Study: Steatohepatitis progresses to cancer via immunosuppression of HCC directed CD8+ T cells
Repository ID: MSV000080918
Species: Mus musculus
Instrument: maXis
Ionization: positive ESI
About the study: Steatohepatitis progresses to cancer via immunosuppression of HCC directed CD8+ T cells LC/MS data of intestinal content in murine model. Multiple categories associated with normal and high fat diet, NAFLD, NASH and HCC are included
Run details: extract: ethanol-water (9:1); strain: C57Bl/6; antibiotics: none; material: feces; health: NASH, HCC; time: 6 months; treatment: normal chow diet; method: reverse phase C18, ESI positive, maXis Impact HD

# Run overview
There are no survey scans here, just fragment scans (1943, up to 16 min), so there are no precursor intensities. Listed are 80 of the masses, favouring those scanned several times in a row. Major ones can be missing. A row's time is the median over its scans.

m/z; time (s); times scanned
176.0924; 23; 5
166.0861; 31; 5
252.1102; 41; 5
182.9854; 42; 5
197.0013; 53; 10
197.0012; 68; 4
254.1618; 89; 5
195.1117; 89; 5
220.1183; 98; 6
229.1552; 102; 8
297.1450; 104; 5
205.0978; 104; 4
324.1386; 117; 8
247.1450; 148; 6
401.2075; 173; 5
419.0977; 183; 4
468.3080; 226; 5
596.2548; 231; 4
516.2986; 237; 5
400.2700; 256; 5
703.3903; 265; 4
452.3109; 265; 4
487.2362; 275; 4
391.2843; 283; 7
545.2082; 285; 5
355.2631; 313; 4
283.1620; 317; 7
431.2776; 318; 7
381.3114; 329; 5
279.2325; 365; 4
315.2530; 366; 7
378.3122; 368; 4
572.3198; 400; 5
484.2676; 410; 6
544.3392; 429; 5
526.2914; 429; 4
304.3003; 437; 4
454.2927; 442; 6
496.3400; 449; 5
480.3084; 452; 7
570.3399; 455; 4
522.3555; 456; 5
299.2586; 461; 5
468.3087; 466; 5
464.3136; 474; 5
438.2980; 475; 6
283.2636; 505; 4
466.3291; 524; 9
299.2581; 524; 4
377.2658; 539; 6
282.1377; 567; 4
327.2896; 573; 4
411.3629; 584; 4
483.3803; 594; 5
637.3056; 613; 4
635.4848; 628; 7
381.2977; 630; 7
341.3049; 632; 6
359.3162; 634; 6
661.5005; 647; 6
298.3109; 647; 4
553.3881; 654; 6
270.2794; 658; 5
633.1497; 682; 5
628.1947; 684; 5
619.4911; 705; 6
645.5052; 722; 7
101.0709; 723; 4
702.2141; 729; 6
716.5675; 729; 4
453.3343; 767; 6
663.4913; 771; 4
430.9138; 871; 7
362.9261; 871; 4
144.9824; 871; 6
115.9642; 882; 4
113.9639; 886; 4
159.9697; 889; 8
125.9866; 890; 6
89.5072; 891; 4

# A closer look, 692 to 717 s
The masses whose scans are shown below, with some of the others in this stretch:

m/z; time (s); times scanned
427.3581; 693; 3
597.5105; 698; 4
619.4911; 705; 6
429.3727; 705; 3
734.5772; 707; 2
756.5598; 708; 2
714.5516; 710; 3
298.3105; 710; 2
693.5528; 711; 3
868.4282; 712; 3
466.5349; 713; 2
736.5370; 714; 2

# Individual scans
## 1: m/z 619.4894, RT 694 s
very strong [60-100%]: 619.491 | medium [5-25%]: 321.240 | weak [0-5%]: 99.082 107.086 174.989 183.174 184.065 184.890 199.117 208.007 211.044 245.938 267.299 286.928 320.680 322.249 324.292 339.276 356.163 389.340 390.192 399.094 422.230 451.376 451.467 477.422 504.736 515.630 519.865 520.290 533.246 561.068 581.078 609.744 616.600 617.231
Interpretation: Best ion formula, uncertain: C38H67O6+. This scan alone may not settle the call.
Assigned peaks:
619.491 = C38H67O6+ precursor
389.340 = C26H45O2+
321.240 = C20H33O3+
183.174 = C12H23O+
107.086 = C8H11+
99.082 = C6H11O+

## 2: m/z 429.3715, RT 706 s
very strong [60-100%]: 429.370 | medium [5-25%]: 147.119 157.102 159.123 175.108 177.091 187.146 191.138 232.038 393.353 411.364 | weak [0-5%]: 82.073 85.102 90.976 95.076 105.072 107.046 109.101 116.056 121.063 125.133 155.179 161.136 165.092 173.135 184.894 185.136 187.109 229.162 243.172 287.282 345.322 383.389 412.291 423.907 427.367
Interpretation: Best ion formula, uncertain: C29H49O2+.

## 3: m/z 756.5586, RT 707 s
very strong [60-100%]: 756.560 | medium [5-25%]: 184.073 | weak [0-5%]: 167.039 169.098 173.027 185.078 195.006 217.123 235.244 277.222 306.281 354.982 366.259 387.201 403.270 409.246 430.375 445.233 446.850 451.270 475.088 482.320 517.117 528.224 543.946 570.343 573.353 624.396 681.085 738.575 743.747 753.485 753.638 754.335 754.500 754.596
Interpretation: Best ion formula, uncertain: C42H79NO8P+. This scan alone may not settle the call.

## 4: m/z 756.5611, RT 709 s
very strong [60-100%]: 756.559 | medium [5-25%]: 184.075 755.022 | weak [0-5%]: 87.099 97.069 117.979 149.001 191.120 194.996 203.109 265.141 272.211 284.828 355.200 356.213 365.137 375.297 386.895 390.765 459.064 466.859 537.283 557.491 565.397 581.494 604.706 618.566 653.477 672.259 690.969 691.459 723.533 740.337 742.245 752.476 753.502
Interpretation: Best ion formula, uncertain: C42H79NO8P+. This scan alone may not settle the call.

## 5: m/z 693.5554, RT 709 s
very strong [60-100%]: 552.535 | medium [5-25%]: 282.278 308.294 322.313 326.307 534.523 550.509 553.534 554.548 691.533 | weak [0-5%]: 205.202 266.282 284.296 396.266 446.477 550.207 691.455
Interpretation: Probably PE-Cer 35:0;O3, C37H77N2O7P, as [M+H]+.
Assigned peaks:
554.548 = C35H72NO3+
552.535 = C35H70NO3+
534.523 = C35H68NO2+
326.307 = C20H40NO2+
322.313 = C21H40NO+
308.294 = C20H38NO+
282.278 = C18H36NO+

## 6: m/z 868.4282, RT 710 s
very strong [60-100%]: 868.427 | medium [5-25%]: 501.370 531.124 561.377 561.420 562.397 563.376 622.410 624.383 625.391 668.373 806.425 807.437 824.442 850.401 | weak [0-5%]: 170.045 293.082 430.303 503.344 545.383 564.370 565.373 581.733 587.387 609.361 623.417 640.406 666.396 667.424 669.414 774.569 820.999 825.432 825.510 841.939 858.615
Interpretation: Neutral losses: CO2 to 824.442.

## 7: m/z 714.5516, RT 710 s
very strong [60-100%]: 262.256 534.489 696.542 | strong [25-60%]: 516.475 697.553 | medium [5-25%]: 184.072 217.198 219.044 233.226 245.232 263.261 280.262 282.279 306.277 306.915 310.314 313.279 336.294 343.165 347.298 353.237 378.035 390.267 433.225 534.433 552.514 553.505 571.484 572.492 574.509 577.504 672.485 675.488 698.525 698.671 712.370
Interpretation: Best ion formula, uncertain: C40H76NO9+. Likely class: Sphingolipids.
Assigned peaks:
698.525 = C39H72NO9+ (loss of CH4)
696.542 = C40H74NO8+ (loss of H2O)
577.504 = C33H69O7+
574.509 = C33H68NO6+
572.492 = C33H66NO6+
552.514 = C38H66NO+
534.489 = C34H64NO3+
534.433 = C29H60NO7+
516.475 = C34H62NO2+
390.267 = C23H36NO4+
347.298 = C23H39O2+
310.314 = C20H40NO+
306.277 = C20H36NO+
282.279 = C18H36NO+
280.262 = C18H34NO+
233.226 = C17H29+

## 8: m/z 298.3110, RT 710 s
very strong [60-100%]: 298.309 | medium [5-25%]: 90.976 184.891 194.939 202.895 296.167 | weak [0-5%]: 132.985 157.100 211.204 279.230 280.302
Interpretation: Best ion formula, uncertain: C19H40NO+.

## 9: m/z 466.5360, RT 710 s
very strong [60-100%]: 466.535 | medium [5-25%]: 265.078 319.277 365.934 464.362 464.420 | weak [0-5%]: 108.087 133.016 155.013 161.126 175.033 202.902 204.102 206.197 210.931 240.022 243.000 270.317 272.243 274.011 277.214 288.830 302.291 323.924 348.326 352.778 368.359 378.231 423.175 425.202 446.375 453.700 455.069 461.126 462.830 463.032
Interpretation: Best ion formula, uncertain: C32H68N+. This scan alone may not settle the call.

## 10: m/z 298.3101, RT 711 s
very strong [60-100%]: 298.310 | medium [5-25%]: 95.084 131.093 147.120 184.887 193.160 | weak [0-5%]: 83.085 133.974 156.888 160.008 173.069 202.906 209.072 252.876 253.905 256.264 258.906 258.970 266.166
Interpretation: The ion is C19H40NO+. This scan alone may not settle the call.

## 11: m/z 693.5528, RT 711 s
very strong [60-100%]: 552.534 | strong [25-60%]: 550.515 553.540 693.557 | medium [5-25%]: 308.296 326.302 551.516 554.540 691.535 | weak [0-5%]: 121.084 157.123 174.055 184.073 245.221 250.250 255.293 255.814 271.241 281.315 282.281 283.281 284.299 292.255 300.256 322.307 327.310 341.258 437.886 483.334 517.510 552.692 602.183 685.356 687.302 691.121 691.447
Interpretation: Tentatively the lipid PE-Cer 35:0;O3 (C37H77N2O7P, [M+H]+).
Assigned peaks:
693.557 = C37H78N2O7P+ precursor
552.534 = C35H70NO3+
326.302 = C20H40NO2+
308.296 = C20H38NO+
282.281 = C18H36NO+
174.055 = C10H8NO2+
157.123 = C9H17O2+

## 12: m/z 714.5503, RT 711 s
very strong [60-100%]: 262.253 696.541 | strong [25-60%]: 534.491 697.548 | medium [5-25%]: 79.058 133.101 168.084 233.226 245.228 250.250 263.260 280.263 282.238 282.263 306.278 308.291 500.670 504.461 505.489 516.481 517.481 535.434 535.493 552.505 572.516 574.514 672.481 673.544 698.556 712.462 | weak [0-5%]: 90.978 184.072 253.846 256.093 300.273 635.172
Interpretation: Tentatively the lipid HexCer 34:2;O3 (C40H75NO9, [M+H]+).
Assigned peaks:
696.541 = C40H74NO8+ (loss of H2O)
574.514 = C37H68NO3+
535.434 = C33H59O5+
534.491 = C34H64NO3+
516.481 = C34H62NO2+
504.461 = C29H62NO5+
308.291 = C20H38NO+
306.278 = C20H36NO+
280.263 = C18H34NO+
262.253 = C18H32N+
250.250 = C17H32N+
245.228 = C18H29+
233.226 = C17H29+
133.101 = C10H13+

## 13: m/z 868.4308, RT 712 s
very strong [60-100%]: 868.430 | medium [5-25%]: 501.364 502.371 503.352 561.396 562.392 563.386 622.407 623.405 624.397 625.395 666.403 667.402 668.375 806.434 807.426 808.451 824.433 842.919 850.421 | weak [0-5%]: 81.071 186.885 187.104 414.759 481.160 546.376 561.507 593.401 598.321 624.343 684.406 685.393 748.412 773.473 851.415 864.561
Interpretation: Neutral losses: H2O to 850.421. By mass alone: 81.071 C6H9+.

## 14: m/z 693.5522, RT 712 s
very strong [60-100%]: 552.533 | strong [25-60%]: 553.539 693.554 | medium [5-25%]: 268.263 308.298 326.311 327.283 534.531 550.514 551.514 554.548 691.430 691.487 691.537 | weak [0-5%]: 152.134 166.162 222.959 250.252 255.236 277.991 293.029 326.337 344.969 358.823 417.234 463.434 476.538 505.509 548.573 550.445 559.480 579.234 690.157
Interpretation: Tentatively the lipid PE-Cer 35:0;O3 (C37H77N2O7P, [M+H]+). This scan alone may not settle the call.
Assigned peaks:
693.554 = C37H78N2O7P+ precursor
552.533 = C35H70NO3+
551.514 = C34H67N2O3+
268.263 = C17H34NO+

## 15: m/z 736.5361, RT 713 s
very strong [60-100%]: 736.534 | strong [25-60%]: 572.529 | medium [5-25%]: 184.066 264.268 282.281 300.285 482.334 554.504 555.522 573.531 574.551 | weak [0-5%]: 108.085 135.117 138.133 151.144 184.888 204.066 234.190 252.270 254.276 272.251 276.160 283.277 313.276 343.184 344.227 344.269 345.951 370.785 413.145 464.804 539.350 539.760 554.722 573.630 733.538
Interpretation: Elutes with scan 12, and together they fit one molecule, C40H75NO9, as [M+H]+ there and [M+Na]+ here. Without that clue: Best ion formula, uncertain: C42H74NO9+. This scan alone may not settle the call.
Assigned peaks:
736.534 = C42H74NO9+ precursor
574.551 = C38H72NO2+
572.529 = C34H70NO5+
482.334 = C23H48NO9+
282.281 = C18H36NO+
276.160 = C16H22NO3+
264.268 = C18H34N+
252.270 = C17H34N+
204.066 = C11H10NO3+
135.117 = C10H15+

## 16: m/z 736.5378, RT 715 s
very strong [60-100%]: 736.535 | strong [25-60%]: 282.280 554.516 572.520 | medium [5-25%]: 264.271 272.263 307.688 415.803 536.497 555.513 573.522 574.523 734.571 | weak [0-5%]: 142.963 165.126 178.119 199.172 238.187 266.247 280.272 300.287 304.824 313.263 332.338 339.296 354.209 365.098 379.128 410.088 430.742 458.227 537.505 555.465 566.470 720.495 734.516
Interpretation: Elutes with scan 12, and together they fit one molecule, C40H75NO9, as [M+H]+ there and [M+Na]+ here. Without that clue: Best ion formula, uncertain: C42H74NO9+. This scan alone may not settle the call.
Assigned peaks:
736.535 = C42H74NO9+ precursor
555.513 = C38H67O2+
555.465 = C33H63O6+
554.516 = C34H68NO4+
537.505 = C38H65O+
300.287 = C18H38NO2+
282.280 = C18H36NO+
266.247 = C17H32NO+
264.271 = C18H34N+
165.126 = C11H17O+

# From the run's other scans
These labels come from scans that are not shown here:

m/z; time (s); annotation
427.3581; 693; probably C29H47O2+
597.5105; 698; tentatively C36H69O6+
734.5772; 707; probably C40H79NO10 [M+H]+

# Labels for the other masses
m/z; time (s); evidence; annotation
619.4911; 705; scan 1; tentatively C38H67O6+
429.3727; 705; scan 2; tentatively C29H49O2+
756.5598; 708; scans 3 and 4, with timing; tentatively C42H79NO8P+, though it may just be [M+Na]+ of the molecule that gives 734.5772 (C40H79NO10)
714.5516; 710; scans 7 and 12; tentatively HexCer 34:2;O3, C40H75NO9 [M+H]+
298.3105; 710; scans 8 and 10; tentatively C19H40NO+
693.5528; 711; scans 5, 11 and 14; likely PE-Cer 35:0;O3, C37H77N2O7P [M+H]+
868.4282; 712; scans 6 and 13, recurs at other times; not assigned (perhaps background, or a peak's tail)
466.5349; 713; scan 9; tentatively C32H68N+
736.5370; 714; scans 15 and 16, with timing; tentatively C42H74NO9+, though it may just be [M+Na]+ of the molecule that gives 714.5516 (tentatively HexCer 34:2;O3)